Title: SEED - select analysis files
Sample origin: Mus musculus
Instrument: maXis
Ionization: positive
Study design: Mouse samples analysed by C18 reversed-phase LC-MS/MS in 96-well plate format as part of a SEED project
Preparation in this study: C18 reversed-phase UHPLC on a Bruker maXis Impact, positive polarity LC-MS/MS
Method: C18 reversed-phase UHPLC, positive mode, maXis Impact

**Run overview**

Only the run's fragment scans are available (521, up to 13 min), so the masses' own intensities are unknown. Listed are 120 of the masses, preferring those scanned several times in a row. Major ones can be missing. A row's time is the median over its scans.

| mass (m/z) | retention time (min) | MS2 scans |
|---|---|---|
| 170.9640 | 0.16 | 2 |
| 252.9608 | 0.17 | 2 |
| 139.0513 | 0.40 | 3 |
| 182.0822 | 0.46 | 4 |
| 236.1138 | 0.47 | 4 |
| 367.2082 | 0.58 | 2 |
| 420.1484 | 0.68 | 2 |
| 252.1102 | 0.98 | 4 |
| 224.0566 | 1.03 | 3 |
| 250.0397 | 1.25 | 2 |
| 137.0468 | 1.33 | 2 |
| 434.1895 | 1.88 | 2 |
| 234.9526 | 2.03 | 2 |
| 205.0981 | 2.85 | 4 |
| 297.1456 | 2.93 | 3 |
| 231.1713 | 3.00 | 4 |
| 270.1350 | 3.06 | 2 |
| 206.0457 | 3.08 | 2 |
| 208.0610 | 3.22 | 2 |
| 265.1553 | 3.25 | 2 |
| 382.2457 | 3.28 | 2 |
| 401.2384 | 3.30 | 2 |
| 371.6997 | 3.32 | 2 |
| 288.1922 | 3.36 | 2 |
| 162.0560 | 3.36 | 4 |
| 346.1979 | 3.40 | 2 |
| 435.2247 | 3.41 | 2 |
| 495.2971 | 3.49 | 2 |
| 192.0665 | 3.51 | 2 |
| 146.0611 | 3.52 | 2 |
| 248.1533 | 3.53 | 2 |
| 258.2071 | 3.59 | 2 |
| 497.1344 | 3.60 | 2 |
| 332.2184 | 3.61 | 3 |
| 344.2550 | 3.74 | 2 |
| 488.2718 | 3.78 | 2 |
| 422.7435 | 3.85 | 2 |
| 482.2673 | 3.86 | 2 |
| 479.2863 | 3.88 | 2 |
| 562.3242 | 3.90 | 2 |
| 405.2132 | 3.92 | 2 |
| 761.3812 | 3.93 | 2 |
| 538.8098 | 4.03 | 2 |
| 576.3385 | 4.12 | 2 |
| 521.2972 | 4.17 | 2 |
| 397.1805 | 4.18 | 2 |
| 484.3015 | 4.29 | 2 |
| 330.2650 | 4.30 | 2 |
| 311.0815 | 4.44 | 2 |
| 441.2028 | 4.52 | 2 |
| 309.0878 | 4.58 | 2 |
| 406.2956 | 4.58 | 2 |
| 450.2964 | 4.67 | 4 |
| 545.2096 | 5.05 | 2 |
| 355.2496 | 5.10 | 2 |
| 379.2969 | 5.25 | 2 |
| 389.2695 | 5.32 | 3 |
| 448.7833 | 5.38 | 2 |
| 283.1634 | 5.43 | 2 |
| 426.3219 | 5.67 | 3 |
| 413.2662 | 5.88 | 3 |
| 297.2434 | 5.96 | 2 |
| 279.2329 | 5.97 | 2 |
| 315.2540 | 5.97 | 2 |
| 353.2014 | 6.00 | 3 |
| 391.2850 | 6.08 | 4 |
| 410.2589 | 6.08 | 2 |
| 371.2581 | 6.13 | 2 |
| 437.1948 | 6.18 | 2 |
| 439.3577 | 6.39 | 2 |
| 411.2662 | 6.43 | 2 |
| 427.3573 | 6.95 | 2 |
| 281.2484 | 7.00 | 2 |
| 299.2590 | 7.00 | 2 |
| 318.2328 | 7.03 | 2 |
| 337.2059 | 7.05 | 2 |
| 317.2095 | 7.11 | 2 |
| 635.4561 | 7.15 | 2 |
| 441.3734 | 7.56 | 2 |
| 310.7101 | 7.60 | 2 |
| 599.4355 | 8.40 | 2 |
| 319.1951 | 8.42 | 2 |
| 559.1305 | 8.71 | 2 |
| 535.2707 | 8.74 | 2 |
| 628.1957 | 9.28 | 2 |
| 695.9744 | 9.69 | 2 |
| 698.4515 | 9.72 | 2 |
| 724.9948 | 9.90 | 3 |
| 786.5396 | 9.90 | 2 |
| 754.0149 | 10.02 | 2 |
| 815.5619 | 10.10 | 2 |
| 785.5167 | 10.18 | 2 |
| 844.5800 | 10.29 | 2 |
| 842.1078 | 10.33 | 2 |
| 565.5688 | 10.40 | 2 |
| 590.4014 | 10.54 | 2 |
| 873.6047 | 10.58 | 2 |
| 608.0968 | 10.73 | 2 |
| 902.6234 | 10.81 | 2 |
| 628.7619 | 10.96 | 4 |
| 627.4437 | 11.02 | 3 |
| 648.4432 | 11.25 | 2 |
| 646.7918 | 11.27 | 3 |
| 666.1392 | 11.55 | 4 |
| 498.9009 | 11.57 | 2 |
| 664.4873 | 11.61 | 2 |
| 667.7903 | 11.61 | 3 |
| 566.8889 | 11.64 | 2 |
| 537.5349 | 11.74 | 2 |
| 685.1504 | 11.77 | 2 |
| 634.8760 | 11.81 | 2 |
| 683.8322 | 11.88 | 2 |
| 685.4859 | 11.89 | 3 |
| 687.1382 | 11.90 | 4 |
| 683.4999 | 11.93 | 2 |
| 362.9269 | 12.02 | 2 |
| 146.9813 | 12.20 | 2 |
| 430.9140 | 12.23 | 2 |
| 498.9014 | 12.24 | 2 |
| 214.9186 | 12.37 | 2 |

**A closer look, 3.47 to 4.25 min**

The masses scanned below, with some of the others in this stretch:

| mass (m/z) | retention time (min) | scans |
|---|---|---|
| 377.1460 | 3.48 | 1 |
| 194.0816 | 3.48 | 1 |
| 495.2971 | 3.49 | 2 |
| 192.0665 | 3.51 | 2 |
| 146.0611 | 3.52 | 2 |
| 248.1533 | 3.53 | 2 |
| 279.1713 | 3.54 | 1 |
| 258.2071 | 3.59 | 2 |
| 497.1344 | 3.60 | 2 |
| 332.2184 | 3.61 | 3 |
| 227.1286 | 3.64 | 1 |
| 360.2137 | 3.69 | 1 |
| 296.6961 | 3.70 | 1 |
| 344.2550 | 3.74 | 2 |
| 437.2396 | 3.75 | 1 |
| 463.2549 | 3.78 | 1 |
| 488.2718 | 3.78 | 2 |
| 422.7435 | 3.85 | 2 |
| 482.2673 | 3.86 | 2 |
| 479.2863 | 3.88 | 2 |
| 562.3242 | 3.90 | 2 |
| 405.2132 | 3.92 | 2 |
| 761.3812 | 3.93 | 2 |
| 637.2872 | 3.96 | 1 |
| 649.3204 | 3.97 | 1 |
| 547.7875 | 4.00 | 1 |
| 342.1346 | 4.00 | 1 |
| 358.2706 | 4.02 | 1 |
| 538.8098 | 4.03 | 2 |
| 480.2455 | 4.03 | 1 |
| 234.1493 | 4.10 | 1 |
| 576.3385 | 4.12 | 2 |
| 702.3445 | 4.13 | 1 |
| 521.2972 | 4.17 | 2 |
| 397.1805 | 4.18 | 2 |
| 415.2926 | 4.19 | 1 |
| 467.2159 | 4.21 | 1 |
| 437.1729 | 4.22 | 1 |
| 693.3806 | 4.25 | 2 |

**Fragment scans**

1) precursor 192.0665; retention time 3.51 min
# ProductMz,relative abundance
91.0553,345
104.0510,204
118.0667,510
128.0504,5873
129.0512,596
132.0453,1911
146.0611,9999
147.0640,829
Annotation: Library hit: (2-oxo-2,3-dihydro-1H-indol-3-yl)acetic acid; C10H9NO3; [M+H]+; O=C(O)CC1C(O)=Nc2ccccc21. Alternative with the same formula: 2-oxo-1,2,3,4-tetrahydroquinoline-4-carboxylic acid (O=C1CC(C(=O)O)c2ccccc2N1).
Assigned peaks:
146.0611: C9H8NO+
132.0453: C8H6NO+
128.0504: C9H6N+
118.0667: C8H8N+
104.0510: C7H6N+
91.0553: C7H7+

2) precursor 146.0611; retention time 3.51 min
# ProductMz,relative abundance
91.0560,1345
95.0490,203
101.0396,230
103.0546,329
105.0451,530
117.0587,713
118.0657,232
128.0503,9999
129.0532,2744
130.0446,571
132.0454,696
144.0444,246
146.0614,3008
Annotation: The ion is C9H8NO+. Possibly formed in the source. (p = 1.00).
Assigned peaks:
146.0614: C9H8NO+ (precursor)
132.0454: C8H6NO+
128.0503: C9H6N+
91.0560: C7H7+

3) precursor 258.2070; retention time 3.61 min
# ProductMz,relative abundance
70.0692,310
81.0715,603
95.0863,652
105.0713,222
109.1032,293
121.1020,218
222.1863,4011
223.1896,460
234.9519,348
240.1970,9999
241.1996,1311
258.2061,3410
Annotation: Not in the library, but it fragments like swainsonine (OC1CN2CCCC(O)C2C1O) offset by +84.0939 = +C6H12. That gives C14H27NO3 ([M+H]+). The formula is firmer than the structure.
Assigned peaks:
258.2061: C14H28NO3+ (precursor)
240.1970: C14H26NO2+
222.1863: C14H24NO+
81.0715: C6H9+

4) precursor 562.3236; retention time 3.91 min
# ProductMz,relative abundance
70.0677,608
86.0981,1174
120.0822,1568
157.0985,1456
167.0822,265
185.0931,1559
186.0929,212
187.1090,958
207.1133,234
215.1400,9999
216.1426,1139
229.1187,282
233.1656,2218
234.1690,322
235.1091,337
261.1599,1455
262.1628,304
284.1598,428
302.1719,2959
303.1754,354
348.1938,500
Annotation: Fragments with one fitting formula: 120.0822 C8H10N+, 86.0981 C5H12N+.

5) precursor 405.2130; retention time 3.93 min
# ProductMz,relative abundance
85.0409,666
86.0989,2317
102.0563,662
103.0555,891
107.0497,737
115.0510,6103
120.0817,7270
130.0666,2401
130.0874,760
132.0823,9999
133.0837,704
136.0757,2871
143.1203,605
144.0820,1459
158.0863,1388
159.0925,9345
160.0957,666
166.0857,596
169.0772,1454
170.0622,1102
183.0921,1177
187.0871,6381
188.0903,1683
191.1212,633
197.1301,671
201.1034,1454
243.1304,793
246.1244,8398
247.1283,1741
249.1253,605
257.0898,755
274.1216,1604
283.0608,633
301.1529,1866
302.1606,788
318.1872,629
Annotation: [M+H]+ of C20H28N4O5; a weak lead is CCC(C)C(NC(=O)C(Cc1c[nH]c2ccccc12)NC(=O)C(N)CO)C(=O)O or something close to it. (p = 0.52). Likely class: Carboxylic acids and derivatives.
Candidates for C20H28N4O5 [M+H]+, with the chance of each:
CCC(C)C(NC(=O)C(Cc1c[nH]c2ccccc12)NC(=O)C(N)CO)C(=O)O: 0.18
CC(C)CC(NC(=O)C(Cc1c[nH]c2ccccc12)NC(=O)C(N)CO)C(=O)O: 0.10
other: 0.72
Assigned peaks:
301.1529: C12H21N4O5+
274.1216: C14H16N3O3+
257.0898: C9H13N4O5+
249.1253: C13H17N2O3+
246.1244: C13H16N3O2+
201.1034: C12H13N2O+
197.1301: C10H17N2O2+
187.0871: C11H11N2O+
183.0921: C12H11N2+
170.0622: C11H8NO+
169.0772: C11H9N2+
159.0925: C10H11N2+
144.0820: C10H10N+
136.0757: C8H10NO+
132.0823: C9H10N+
130.0874: C6H12NO2+
130.0666: C9H8N+
120.0817: C8H10N+
115.0510: C4H7N2O2+
107.0497: C7H7O+
103.0555: C8H7+
102.0563: C4H8NO2+
85.0409: C3H5N2O+

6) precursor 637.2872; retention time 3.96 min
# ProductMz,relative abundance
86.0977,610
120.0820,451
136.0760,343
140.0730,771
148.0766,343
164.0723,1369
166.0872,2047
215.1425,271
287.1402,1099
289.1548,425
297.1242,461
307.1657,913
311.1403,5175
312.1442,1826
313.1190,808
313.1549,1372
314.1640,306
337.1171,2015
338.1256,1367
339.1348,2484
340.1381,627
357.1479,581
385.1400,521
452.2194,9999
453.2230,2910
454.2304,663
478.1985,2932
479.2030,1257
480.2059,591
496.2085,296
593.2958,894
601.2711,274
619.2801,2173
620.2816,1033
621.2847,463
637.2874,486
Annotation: Likely formula C33H40N4O9 ([M+H]+, ion C33H41N4O9+). (p = 0.94).
Candidates for C33H40N4O9 [M+H]+, with the chance of each:
CC1=C(CCC(=O)O)C(=Cc2[nH]c(CC3NC(=O)C(C(O)CO)=C3C)c(C)c2CCC(=O)O)N=C1C=C1NC(=O)C(C)=C1CCO (in silico): 0.06
Cc1c(C=O)[nH]c(Cc2[nH]c3c(c2C)C(=O)C(C(=O)O)C3c2[nH]c(CC3NC(=O)C(CO)C3C)c(C)c2CCC(=O)O)c1CCO (in silico): 0.04
other: 0.90
Assigned peaks:
637.2874: C33H41N4O9+ (precursor)
619.2801: C33H39N4O8+
454.2304: C32H28N3+
452.2194: C25H30N3O5+
357.1479: C19H21N2O5+
338.1256: C16H20NO7+
337.1171: C14H17N4O6+
311.1403: C18H19N2O3+
297.1242: C17H17N2O3+
287.1402: C16H19N2O3+
166.0872: C9H12NO2+
164.0723: C9H10NO2+
120.0820: C8H10N+
86.0977: C5H12N+

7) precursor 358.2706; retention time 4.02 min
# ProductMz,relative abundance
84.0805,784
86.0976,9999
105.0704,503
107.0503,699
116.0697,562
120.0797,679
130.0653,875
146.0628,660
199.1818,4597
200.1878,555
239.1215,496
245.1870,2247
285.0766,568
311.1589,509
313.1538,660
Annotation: Likely formula C18H35N3O4 ([M+H]+, ion C18H36N3O4+). (p = 0.93).
Candidates for C18H35N3O4 [M+H]+, with the chance of each:
Leu-leu-leu, CC(C)CC(N)C(=O)NC(CC(C)C)C(=O)NC(CC(C)C)C(=O)O: 0.15
Ile-Ile-Ile, CCC(C)C(N)C(=O)NC(C(=O)NC(C(=O)O)C(C)CC)C(C)CC: 0.04
other: 0.81
Assigned peaks:
245.1870: C12H25N2O3+
199.1818: C11H23N2O+
130.0653: C9H8N+
107.0503: C7H7O+
105.0704: C8H9+
86.0976: C5H12N+
84.0805: C5H10N+

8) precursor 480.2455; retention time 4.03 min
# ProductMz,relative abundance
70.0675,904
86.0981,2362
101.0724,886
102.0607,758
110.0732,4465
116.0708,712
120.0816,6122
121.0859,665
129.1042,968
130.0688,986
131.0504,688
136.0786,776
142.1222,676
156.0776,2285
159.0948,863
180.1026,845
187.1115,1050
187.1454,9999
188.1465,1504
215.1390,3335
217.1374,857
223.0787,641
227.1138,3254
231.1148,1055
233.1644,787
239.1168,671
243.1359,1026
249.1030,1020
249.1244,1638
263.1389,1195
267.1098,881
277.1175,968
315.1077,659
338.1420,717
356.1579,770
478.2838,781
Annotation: Fragments with one fitting formula: 129.1042 C6H13N2O+, 120.0816 C8H10N+, 116.0708 C5H10NO2+, 101.0724 C4H9N2O+, 86.0981 C5H12N+.

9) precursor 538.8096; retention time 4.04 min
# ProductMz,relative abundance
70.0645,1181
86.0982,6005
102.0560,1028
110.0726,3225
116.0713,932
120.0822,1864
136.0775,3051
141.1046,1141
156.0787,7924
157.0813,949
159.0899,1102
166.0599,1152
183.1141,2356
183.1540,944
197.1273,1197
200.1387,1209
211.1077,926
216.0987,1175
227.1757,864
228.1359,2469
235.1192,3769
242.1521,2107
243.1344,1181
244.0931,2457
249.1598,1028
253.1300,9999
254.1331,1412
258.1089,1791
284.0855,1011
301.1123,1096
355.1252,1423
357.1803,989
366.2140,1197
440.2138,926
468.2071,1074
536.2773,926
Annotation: Fragments with one fitting formula: 136.0775 C8H10NO+, 120.0822 C8H10N+, 116.0713 C5H10NO2+, 102.0560 C4H8NO2+, 86.0982 C5H12N+, 70.0645 C4H8N+.

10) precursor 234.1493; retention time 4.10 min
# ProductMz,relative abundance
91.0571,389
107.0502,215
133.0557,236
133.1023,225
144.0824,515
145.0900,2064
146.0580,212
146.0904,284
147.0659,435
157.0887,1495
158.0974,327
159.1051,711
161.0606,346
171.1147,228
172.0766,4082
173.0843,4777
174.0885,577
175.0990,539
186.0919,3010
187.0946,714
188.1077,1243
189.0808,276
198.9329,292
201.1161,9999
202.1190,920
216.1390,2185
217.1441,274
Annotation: The ion is C14H20NO2+. (p = 1.00).
Assigned peaks:
216.1390: C14H18NO+
201.1161: C13H15NO+•
188.1077: C12H14NO+
186.0919: C12H12NO+
173.0843: C11H11NO+•
172.0766: C11H10NO+
157.0887: C11H11N+•
145.0900: C10H11N+•
144.0824: C10H10N+

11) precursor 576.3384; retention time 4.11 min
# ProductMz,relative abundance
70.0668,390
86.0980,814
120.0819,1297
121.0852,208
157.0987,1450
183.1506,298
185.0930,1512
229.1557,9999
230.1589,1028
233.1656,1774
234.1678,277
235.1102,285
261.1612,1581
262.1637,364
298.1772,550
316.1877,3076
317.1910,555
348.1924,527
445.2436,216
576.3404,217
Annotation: [M+H]+ of C29H45N5O7; a weak lead is CCC(C)C(NC(=O)C(CO)NC(=O)C1CCCN1C(=O)C(CC(C)C)NC(=O)C(N)Cc1ccccc1)C(=O)O or something close to it. (p = 0.51). Likely class: Polypeptides. A better scan would help confirm this.
Assigned peaks:
576.3404: C29H46N5O7+ (precursor)
316.1877: C14H26N3O5+
298.1772: C14H24N3O4+
261.1612: C15H21N2O2+
233.1656: C14H21N2O+
229.1557: C11H21N2O3+
185.0930: C8H13N2O3+
157.0987: C7H13N2O2+
120.0819: C8H10N+
86.0980: C5H12N+

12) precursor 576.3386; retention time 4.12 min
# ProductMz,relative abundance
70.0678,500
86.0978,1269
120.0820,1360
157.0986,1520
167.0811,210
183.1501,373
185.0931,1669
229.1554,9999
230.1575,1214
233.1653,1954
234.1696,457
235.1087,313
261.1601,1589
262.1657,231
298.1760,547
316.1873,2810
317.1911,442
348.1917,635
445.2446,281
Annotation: [M+H]+ of C29H45N5O7; a weak lead is CCC(C)C(NC(=O)C(CO)NC(=O)C1CCCN1C(=O)C(CC(C)C)NC(=O)C(N)Cc1ccccc1)C(=O)O or something close to it. (p = 0.51).
Assigned peaks:
229.1554: C11H21N2O3+
185.0931: C8H13N2O3+
157.0986: C7H13N2O2+
120.0820: C8H10N+
86.0978: C5H12N+

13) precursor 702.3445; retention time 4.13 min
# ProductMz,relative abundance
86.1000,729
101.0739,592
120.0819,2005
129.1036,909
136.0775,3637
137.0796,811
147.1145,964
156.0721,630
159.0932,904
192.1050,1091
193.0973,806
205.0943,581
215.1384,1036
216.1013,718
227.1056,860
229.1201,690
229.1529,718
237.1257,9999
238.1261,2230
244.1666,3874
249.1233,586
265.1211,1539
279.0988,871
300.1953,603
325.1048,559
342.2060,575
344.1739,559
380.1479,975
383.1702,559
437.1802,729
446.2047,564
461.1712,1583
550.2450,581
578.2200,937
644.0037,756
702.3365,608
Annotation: Fragments with one fitting formula: 136.0775 C8H10NO+, 120.0819 C8H10N+.

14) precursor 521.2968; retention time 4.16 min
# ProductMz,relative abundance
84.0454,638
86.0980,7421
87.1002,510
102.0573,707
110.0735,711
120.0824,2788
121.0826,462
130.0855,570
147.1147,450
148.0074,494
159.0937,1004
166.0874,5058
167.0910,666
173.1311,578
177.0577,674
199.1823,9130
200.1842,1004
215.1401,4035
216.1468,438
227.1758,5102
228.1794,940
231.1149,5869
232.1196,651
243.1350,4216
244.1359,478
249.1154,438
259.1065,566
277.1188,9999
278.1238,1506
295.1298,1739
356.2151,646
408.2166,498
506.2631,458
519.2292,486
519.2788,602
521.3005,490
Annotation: Likely formula C26H40N4O7 ([M+H]+, ion C26H41N4O7+). (p = 0.97).
Candidates for C26H40N4O7 [M+H]+, with the chance of each:
CCC(C)C(N)C(=O)NC(C(=O)NC(CCC(=O)O)C(=O)NC(Cc1ccccc1)C(=O)O)C(C)CC (in silico): 0.11
CCC(C)C(N)C(=O)NC(CC(C)C)C(=O)NC(CCC(=O)O)C(=O)NC(Cc1ccccc1)C(=O)O (in silico): 0.04
CCC(C)C(NC(=O)C(N)CC(C)C)C(=O)NC(CCC(=O)O)C(=O)NC(Cc1ccccc1)C(=O)O (in silico): 0.04
other: 0.81
Assigned peaks:
521.3005: C26H41N4O7+ (precursor)
408.2166: C20H30N3O6+
356.2151: C24H26N3+
295.1298: C14H19N2O5+
277.1188: C14H17N2O4+
259.1065: C9H15N4O5+
243.1350: C11H19N2O4+
231.1149: C13H15N2O2+
227.1758: C12H23N2O2+
215.1401: C10H19N2O3+
199.1823: C11H23N2O+
166.0874: C9H12NO2+
159.0937: C10H11N2+
147.1147: C6H15N2O2+
120.0824: C8H10N+
86.0980: C5H12N+
84.0454: C4H6NO+

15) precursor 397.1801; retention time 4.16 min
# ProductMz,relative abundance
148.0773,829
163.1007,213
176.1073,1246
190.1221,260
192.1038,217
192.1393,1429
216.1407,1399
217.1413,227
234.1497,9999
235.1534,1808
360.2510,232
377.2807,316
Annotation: Tentative composition C19H29N2O5S+. (p = 0.81). Likely class: Carboxylic acids and derivatives.
Assigned peaks:
234.1497: C14H20NO2+
216.1407: C14H18NO+
192.1393: C12H18NO+
176.1073: C11H14NO+
148.0773: C9H10NO+

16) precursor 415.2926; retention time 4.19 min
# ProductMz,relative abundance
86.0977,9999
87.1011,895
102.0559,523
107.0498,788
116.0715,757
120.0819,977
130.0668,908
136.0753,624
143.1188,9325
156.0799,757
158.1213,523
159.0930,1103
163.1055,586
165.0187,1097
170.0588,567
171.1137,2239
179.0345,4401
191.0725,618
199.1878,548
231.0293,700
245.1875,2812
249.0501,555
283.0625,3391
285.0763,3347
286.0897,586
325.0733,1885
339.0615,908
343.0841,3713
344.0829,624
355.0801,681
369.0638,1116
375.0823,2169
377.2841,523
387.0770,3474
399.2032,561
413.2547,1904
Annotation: Likely formula C20H38N4O5 ([M+H]+, ion C20H39N4O5+). (p = 0.85). Likely class: Polypeptides. A better scan would help confirm this.
Assigned peaks:
245.1875: C12H25N2O3+
191.0725: C11H11O3+
179.0345: C9H7O4+
171.1137: C8H15N2O2+
165.0187: C8H5O4+
159.0930: C10H11N2+
143.1188: C7H15N2O+
130.0668: C9H8N+
120.0819: C8H10N+
116.0715: C5H10NO2+
107.0498: C7H7O+
102.0559: C4H8NO2+
86.0977: C5H12N+

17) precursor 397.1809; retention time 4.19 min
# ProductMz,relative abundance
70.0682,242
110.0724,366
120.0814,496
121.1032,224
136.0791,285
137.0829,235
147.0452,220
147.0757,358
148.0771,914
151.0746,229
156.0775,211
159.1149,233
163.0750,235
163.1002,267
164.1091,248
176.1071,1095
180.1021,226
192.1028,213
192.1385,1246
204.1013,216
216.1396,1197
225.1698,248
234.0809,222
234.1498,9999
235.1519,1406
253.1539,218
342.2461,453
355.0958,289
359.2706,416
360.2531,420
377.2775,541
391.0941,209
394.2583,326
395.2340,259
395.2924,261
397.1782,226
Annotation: Tentative composition C19H29N2O5S+. (p = 0.81). Likely class: Carboxylic acids and derivatives.
Assigned peaks:
397.1782: C19H29N2O5S+ (precursor)
234.1498: C14H20NO2+
216.1396: C14H18NO+
192.1385: C12H18NO+
176.1071: C11H14NO+
148.0771: C9H10NO+
120.0814: C8H10N+

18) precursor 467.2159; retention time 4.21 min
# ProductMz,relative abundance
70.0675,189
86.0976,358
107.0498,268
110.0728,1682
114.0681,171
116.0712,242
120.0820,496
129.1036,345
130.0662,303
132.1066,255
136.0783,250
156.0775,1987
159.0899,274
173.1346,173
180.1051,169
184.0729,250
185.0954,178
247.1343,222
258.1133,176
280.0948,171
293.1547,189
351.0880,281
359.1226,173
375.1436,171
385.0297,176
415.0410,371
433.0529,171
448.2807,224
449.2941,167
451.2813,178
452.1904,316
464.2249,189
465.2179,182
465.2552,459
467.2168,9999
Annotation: Fragments with one fitting formula: 173.1346 C13H17+, 130.0662 C9H8N+, 120.0820 C8H10N+, 116.0712 C5H10NO2+, 86.0976 C5H12N+.

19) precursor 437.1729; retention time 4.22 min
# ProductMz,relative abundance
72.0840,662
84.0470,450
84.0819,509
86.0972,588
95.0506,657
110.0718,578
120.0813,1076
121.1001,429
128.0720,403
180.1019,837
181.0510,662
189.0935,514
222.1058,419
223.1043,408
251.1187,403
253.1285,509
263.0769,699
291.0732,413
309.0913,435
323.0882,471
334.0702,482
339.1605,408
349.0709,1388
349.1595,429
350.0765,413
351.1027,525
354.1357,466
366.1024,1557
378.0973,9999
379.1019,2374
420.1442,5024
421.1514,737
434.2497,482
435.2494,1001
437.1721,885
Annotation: Fragments with one fitting formula: 120.0813 C8H10N+, 95.0506 C6H7O+, 86.0972 C5H12N+, 84.0819 C5H10N+. Candidate ion formulas, none certain: C22H26N2NaO6+, score 0.13.

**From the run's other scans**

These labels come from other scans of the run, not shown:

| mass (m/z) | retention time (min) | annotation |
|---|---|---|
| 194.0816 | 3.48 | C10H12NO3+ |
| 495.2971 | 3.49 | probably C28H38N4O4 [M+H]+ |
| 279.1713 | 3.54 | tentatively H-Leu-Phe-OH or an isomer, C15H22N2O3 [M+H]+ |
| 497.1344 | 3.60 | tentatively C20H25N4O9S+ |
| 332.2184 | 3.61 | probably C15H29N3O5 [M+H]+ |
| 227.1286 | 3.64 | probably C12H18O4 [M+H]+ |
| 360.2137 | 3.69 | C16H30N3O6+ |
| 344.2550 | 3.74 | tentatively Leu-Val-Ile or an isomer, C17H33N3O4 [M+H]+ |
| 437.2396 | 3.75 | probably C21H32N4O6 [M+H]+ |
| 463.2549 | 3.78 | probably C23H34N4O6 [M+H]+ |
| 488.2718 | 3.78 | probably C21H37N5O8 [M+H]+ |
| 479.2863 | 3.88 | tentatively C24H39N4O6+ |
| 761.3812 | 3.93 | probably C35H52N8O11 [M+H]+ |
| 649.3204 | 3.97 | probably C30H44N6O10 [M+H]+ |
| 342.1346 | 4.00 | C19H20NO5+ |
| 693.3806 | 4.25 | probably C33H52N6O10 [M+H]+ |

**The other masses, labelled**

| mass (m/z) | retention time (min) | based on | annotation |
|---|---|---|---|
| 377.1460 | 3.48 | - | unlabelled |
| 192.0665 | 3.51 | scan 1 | putatively (2-oxo-2,3-dihydro-1H-indol-3-yl)acetic acid or an isomer, C10H9NO3 [M+H]+ |
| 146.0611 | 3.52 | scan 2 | C9H8NO+ |
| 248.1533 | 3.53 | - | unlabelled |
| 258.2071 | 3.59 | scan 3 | probably C14H27NO3 [M+H]+ |
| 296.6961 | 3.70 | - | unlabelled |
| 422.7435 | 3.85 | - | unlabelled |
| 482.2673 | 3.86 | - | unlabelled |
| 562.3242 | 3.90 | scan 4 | unlabelled |
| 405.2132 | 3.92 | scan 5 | tentatively CCC(C)C(NC(=O)C(Cc1c[nH]c2ccccc12)NC(=O)C(N)CO)C(=O)O or an isomer, C20H28N4O5 [M+H]+ |
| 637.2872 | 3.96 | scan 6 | probably C33H40N4O9 [M+H]+ |
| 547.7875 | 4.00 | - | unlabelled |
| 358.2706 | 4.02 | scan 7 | probably C18H35N3O4 [M+H]+ |
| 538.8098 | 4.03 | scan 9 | unlabelled |
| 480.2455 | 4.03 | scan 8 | unlabelled |
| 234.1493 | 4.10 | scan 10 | C14H20NO2+ |
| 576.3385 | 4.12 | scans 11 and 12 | tentatively CCC(C)C(NC(=O)C(CO)NC(=O)C1CCCN1C(=O)C(CC(C)C)NC(=O)C(N)Cc1ccccc1)C(=O)O or an isomer, C29H45N5O7 [M+H]+ |
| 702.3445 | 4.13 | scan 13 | unlabelled |
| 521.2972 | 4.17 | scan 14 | probably C26H40N4O7 [M+H]+ |
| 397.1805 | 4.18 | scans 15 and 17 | tentatively C19H29N2O5S+ |
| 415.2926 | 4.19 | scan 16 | probably C20H38N4O5 [M+H]+ |
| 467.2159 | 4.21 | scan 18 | unlabelled |
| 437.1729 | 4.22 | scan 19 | unlabelled |